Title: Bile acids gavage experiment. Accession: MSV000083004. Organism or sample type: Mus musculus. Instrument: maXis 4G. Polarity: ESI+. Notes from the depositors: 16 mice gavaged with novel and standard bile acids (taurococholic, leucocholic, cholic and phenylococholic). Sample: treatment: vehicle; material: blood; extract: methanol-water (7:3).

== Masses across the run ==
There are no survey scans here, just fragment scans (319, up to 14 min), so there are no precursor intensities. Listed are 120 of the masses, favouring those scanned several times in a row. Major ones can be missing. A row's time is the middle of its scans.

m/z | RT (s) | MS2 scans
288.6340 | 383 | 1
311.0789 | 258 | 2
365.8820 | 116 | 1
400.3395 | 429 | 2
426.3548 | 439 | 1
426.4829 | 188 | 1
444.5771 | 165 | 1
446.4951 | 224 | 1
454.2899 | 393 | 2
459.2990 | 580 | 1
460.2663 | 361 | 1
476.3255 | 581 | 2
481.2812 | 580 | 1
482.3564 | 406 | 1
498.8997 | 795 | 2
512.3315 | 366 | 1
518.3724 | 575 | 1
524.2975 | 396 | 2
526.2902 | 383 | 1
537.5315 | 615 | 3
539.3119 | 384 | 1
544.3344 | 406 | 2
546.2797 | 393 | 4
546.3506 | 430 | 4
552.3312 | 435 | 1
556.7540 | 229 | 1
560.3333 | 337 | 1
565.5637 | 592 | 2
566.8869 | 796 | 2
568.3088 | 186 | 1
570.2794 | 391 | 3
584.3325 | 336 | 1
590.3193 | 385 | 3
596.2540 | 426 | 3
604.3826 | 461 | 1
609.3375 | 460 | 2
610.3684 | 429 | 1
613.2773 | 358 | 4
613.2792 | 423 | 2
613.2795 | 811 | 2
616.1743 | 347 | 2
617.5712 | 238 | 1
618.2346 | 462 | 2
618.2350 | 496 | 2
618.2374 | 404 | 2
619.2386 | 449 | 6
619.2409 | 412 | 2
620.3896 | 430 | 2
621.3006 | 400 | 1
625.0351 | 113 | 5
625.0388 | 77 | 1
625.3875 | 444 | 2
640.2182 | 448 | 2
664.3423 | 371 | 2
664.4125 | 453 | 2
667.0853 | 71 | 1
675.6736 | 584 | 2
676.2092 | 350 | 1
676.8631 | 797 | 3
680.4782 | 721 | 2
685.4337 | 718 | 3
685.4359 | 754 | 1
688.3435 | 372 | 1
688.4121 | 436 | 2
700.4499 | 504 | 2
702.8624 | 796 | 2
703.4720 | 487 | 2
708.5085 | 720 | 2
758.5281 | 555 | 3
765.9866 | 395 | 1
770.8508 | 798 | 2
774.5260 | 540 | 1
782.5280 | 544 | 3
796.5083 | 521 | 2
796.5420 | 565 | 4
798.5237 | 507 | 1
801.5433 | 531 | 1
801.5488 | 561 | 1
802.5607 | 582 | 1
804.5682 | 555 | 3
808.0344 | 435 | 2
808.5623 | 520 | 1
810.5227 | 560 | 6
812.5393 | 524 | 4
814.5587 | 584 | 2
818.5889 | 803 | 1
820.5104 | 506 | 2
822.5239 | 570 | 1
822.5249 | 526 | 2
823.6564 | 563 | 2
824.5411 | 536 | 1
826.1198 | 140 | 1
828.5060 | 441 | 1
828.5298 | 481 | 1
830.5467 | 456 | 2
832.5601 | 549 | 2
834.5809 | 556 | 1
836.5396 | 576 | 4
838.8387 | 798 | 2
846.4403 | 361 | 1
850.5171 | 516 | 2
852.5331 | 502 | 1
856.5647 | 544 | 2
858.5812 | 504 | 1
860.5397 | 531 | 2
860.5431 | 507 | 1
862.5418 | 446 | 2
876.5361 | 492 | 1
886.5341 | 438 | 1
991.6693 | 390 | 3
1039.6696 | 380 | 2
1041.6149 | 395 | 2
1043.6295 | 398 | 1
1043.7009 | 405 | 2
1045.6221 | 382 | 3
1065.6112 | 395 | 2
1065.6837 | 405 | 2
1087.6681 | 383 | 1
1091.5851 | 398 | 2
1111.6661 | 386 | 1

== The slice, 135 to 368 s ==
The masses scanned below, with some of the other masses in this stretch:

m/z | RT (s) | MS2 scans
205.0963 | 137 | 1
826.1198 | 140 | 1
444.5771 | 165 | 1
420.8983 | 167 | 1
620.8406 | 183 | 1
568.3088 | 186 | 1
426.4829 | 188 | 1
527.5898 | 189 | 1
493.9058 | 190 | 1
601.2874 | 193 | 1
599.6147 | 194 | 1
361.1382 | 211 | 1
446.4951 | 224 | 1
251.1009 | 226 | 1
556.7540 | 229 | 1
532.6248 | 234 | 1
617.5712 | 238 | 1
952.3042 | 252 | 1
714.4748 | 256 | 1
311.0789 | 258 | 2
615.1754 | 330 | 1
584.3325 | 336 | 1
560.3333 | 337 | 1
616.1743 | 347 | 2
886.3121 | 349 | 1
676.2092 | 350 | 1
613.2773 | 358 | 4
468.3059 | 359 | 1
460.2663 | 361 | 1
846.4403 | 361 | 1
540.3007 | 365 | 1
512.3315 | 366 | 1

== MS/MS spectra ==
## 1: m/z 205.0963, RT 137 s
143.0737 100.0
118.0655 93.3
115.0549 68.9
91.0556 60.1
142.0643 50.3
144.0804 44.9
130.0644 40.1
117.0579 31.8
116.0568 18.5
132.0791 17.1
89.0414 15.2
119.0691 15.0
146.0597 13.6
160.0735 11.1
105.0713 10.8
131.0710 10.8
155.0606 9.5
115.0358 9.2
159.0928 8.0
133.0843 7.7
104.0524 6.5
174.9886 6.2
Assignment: C11H12N2O2, seen as [M+H]+. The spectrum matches Tryptophan, NC(Cc1c[nH]c2ccccc12)C(=O)O (MSI level 2).
Fragment ions:
91.0556 C7H7+
105.0713 C8H9+
115.0549 C9H7+ (C2H6N2O2 lost)
117.0579 C8H7N+•
118.0655 C8H8N+ from *c1c[nH]c2ccccc12
130.0644 C9H8N+ indolylmethyl (quinolinium)
142.0643 C10H8N+ (CH5NO2 lost)
143.0737 C10H9N+•
144.0804 C10H10N+ (CH3NO2 lost)
146.0597 C9H8NO+ (C2H5NO lost)
155.0606 C10H7N2+
159.0928 C10H11N2+ tryptophan immonium

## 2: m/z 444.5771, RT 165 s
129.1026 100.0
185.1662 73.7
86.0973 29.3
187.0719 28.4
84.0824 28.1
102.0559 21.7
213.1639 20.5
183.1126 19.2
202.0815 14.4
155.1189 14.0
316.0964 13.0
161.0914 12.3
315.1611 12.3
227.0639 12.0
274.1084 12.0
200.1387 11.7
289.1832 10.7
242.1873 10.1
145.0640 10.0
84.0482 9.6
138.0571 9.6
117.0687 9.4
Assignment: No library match. Formula: undetermined. Low-mass fragments fit 161.0914 C6H13N2O3+, 155.1189 C8H15N2O+, 102.0559 C4H8NO2+, 86.0973 C5H12N+.

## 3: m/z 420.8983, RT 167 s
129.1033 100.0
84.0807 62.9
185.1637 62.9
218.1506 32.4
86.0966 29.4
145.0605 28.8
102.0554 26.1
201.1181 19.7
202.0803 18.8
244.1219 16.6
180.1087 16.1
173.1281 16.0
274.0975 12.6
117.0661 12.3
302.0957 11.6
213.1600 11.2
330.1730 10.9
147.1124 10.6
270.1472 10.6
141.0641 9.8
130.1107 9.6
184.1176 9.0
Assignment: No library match. Formula: undetermined. Low-mass fragments fit 147.1124 C6H15N2O2+, 145.0605 C5H9N2O3+, 129.1033 C6H13N2O+, 102.0554 C4H8NO2+, 86.0966 C5H12N+, 84.0807 C5H10N+.

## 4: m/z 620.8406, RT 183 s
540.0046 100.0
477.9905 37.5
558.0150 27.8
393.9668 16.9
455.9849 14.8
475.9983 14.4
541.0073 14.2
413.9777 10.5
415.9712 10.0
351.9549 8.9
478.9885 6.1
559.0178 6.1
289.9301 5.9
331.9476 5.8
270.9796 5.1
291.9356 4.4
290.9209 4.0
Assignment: Reads as inorganic or metal-containing ion.

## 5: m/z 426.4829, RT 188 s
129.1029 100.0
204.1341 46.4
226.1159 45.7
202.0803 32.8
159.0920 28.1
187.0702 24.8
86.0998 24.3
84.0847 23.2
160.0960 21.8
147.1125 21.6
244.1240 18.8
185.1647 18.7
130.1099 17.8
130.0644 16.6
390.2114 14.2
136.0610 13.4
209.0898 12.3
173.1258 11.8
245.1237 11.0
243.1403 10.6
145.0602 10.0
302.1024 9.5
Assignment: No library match. Formula: undetermined. Low-mass fragments fit 147.1125 C6H15N2O2+, 145.0602 C5H9N2O3+.

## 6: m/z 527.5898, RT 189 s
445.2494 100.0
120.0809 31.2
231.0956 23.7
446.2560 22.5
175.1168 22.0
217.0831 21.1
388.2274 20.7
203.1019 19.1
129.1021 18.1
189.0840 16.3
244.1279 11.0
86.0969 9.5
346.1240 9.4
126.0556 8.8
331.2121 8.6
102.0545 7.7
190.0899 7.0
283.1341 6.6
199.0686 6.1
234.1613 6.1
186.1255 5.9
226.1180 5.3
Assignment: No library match. Formula: undetermined. Low-mass fragments fit 120.0809 C8H10N+, 102.0545 C4H8NO2+, 86.0969 C5H12N+.

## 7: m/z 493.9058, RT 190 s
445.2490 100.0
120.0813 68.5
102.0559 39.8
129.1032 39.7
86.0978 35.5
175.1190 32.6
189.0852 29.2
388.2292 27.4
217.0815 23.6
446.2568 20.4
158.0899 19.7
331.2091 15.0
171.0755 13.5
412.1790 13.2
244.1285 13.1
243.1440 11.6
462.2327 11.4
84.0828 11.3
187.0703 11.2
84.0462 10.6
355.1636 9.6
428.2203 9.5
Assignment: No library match. Formula: undetermined. Low-mass fragments fit 129.1032 C6H13N2O+, 120.0813 C8H10N+, 102.0559 C4H8NO2+, 86.0978 C5H12N+.

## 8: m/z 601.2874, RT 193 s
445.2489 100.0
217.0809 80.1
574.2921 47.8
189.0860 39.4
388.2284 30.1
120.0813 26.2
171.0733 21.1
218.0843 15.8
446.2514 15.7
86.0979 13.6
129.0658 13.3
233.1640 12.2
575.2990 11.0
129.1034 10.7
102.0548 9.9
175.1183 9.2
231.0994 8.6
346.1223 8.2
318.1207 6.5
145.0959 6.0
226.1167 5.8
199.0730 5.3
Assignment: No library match. Formula: undetermined. Low-mass fragments fit 129.1034 C6H13N2O+, 120.0813 C8H10N+, 102.0548 C4H8NO2+.

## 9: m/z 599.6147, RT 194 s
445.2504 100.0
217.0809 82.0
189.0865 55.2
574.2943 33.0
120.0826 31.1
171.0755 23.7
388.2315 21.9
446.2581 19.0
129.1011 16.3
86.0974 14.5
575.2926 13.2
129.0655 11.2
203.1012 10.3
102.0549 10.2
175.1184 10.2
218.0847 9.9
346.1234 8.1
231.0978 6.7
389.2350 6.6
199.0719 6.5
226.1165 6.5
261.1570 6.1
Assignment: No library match. Formula: undetermined. Low-mass fragments fit 102.0549 C4H8NO2+, 86.0974 C5H12N+.

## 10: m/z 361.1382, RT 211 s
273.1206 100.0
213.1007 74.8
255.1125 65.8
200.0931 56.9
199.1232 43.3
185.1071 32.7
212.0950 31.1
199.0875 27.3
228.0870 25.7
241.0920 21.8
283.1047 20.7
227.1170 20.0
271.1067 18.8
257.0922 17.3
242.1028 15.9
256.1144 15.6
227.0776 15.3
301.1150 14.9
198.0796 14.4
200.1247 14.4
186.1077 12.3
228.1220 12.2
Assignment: Ion formula probably C18H21N2O6+.
Fragment ions:
185.1071 C12H13N2+
198.0796 C12H10N2O+•
199.0875 C12H11N2O+
199.1232 C13H15N2+
200.0931 C9H14NO4+
212.0950 C13H12N2O+•
213.1007 C10H15NO4+•
227.0776 C10H13NO5+•
227.1170 C14H15N2O+
228.0870 C10H14NO5+
242.1028 C11H16NO5+
255.1125 C15H15N2O2+
257.0922 C14H13N2O3+
271.1067 C15H15N2O3+ (C3H6O3 lost)
283.1047 C13H17NO6+•

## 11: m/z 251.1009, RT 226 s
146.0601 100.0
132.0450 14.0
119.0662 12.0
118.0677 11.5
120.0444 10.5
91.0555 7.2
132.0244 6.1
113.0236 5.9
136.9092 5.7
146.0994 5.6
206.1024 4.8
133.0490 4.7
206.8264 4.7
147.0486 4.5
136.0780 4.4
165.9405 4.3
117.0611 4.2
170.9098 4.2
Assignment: Likely 2-acetamido-4-(2-aminophenyl)-4-oxobutanoic acid, CC(=O)NC(CC(=O)c1ccccc1N)C(=O)O (C12H14N2O4, [M+H]+). A better scan would help confirm this.
Ranked candidates for C12H14N2O4 [M+H]+:
0.78 2-acetamido-4-(2-aminophenyl)-4-oxobutanoic acid, CC(=O)NC(CC(=O)c1ccccc1N)C(=O)O
0.22 not listed
Fragment ions:
91.0555 C7H7+
113.0236 C5H5O3+
120.0444 C7H6NO+ from *C(=O)c1ccccc1N
132.0450 C8H6NO+
146.0601 C9H8NO+

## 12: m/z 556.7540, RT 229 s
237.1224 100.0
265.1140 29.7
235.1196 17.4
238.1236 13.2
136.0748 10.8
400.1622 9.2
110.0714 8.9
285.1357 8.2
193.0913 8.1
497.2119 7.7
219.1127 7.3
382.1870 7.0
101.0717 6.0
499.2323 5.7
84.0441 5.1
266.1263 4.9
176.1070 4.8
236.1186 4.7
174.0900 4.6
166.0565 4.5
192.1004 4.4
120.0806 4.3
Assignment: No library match. Formula: undetermined. Low-mass fragments fit 101.0717 C4H9N2O+, 84.0441 C4H6NO+.

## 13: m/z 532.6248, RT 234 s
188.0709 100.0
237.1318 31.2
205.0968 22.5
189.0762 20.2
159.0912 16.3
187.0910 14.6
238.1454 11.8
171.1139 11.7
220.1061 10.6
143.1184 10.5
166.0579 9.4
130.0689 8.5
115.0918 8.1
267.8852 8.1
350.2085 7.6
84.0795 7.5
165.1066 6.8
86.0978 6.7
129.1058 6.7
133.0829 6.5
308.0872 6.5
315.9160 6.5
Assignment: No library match. Formula: undetermined. Low-mass fragments fit 86.0978 C5H12N+.

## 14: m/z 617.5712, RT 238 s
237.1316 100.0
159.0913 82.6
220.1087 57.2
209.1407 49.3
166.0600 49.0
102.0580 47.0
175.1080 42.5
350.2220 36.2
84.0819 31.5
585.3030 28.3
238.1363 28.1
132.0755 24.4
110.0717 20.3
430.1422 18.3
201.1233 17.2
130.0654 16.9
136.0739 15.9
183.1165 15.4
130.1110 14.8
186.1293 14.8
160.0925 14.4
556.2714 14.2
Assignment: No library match. Formula: undetermined. Low-mass fragments fit 130.0654 C9H8N+, 84.0819 C5H10N+.

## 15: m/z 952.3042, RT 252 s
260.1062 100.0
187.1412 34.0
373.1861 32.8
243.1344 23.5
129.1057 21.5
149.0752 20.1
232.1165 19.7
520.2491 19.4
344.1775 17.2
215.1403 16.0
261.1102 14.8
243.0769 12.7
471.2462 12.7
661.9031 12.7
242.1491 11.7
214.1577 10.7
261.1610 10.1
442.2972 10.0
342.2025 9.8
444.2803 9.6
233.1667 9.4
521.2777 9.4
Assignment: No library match. Formula: undetermined.

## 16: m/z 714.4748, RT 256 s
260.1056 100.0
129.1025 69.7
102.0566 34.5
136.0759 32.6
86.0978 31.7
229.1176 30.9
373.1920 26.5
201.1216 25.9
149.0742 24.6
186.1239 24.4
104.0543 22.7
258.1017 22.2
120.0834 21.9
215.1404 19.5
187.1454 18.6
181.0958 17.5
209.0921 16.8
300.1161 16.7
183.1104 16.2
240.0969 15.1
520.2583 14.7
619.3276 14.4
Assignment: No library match. Formula: undetermined. Low-mass fragments fit 86.0978 C5H12N+.

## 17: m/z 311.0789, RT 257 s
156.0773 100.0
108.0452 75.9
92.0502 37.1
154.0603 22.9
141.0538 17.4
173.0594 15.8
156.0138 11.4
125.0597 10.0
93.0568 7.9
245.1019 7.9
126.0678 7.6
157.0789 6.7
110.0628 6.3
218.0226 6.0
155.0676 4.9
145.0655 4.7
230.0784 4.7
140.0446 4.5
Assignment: Level 2: Sulfadimethoxine | C12H14N4O4S | [M+H]+ | n1c(NS(=O)(=O)c2ccc(N)cc2)cc(OC)nc1OC.
Fragment ions:
92.0502 C6H6N+ from *c1ccc(N)cc1
108.0452 C6H6NO+
125.0597 C7H9O2+
140.0446 C5H6N3O2+
154.0603 C6H8N3O2+ from *Nc1cc(OC)nc(OC)n1
156.0773 C6H10N3O2+ from *Nc1cc(OC)nc(OC)n1
218.0226 C6H8N3O4S+ from *S(=O)(=O)Nc1cc(OC)nc(OC)n1
245.1019 C12H13N4O2+ (H2O2S lost)

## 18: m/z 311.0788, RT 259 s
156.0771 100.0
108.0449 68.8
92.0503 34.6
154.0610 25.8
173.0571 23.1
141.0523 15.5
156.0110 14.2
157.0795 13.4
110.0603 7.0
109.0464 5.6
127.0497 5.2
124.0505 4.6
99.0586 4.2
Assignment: Sulfadimethoxine, C12H14N4O4S, [M+H]+, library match (level 2). SMILES COc1cc(NS(=O)(=O)c2ccc(N)cc2)nc(OC)n1 Alternative with the same formula: Sulfadoxine (COc1ncnc(NS(=O)(=O)c2ccc(N)cc2)c1OC).
Fragment ions:
92.0503 C6H6N+
108.0449 C6H6NO+
110.0603 C6H8NO+
124.0505 C5H6N3O+
127.0497 C5H7N2O2+
141.0523 C5H7N3O2+•
154.0610 C6H8N3O2+
156.0110 C6H6NO2S+
156.0771 C6H10N3O2+
173.0571 C6H9N2O4+

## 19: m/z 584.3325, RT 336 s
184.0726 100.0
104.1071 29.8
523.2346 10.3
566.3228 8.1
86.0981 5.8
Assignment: A weak lead: LPC 22:6;O, C30H50NO8P, [M+H]+.
Fragment ions:
104.1071 C5H14NO+
566.3228 C30H49NO7P+ (H2O lost)

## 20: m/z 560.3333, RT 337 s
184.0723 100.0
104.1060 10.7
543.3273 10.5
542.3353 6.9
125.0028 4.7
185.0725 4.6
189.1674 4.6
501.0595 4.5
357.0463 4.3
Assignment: Probably PC 20:3, C28H50NO8P, as [M+H]+.
Fragment ions:
104.1060 C5H14NO+

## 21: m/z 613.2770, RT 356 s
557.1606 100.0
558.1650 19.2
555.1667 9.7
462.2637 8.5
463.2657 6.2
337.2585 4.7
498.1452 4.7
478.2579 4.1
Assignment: Ion formula C26H49N2O10S2+; adduct and structure open. A better scan would help confirm this. Some main peaks are unassigned, so the spectrum may be mixed.

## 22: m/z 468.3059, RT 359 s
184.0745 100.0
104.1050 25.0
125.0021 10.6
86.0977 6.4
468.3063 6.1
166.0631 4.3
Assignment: [M+H]+ of LPC 14:0, C22H46NO7P; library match, given at the level the spectrum supports. Branching and the place of the chain on the backbone are not determined.
Fragment ions:
86.0977 C5H12N+
166.0631 C5H13NO3P+
468.3063 C22H47NO7P+ (precursor)

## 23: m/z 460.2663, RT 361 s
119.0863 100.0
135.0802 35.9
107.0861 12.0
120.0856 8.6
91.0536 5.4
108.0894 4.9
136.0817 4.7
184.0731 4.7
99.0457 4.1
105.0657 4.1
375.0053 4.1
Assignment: Ion formula probably C26H38NO6+. A better scan would help confirm this.
Fragment ions:
91.0536 C7H7+
107.0861 C8H11+
119.0863 C9H11+
135.0802 C9H11O+

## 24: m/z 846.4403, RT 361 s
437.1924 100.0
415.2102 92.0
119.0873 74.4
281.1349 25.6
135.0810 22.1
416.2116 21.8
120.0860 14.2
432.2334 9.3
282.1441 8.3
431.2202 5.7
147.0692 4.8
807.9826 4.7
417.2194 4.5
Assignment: Ion formula probably C48H64NO12+. This ion alone may not settle the call.
Fragment ions:
135.0810 C9H11O+
281.1349 C22H17+
415.2102 C24H31O6+
417.2194 C31H29O+
431.2202 C28H31O4+
432.2334 C31H30NO+
437.1924 C33H25O+

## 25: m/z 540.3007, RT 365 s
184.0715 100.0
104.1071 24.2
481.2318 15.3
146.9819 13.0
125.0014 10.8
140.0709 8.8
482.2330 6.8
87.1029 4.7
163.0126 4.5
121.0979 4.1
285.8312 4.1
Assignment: Ion formula probably C26H48NNaO7P+.
Fragment ions:
104.1071 C5H14NO+
140.0709 C7H10NO2+
146.9819 C2H5NaO4P+
163.0126 C3H9NaO4P+
481.2318 C23H39NaO7P+ (C3H9N lost)

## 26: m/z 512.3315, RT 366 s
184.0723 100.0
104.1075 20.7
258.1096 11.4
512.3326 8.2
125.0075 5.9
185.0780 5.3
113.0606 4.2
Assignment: A weak lead: LPC 16:0;O, C24H50NO8P, [M+H]+.
Fragment ions:
104.1075 C5H14NO+
113.0606 C6H9O2+
258.1096 C8H21NO6P+
512.3326 C24H51NO8P+ (precursor)

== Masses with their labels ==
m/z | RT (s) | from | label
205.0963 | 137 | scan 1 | putatively Tryptophan, C11H12N2O2 [M+H]+
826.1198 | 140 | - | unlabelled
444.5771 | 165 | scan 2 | unlabelled
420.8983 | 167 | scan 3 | unlabelled
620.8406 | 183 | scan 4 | probably an inorganic or metal-containing ion
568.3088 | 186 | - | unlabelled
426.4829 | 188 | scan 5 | unlabelled
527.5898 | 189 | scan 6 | unlabelled
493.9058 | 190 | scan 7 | unlabelled
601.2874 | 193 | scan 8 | unlabelled
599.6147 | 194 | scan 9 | unlabelled
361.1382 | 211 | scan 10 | tentatively C18H21N2O6+
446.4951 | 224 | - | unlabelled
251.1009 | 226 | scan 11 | likely 2-acetamido-4-(2-aminophenyl)-4-oxobutanoic acid, C12H14N2O4 [M+H]+
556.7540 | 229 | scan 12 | unlabelled
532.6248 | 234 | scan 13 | unlabelled
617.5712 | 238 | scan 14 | unlabelled
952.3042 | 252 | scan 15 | unlabelled
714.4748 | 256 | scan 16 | unlabelled
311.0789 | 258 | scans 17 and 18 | putatively Sulfadimethoxine, C12H14N4O4S [M+H]+, often an added standard
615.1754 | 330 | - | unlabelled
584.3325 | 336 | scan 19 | tentatively LPC 22:6;O, C30H50NO8P [M+H]+
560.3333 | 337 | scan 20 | likely PC 20:3, C28H50NO8P [M+H]+
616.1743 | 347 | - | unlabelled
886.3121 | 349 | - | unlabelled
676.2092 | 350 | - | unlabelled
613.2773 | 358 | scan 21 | probably C26H49N2O10S2+ (the spectrum may be mixed)
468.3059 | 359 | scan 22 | putatively LPC 14:0, C22H46NO7P [M+H]+
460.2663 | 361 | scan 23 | tentatively C26H38NO6+
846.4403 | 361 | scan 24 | tentatively C48H64NO12+
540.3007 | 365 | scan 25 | tentatively C26H48NNaO7P+
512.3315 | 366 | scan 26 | tentatively LPC 16:0;O, C24H50NO8P [M+H]+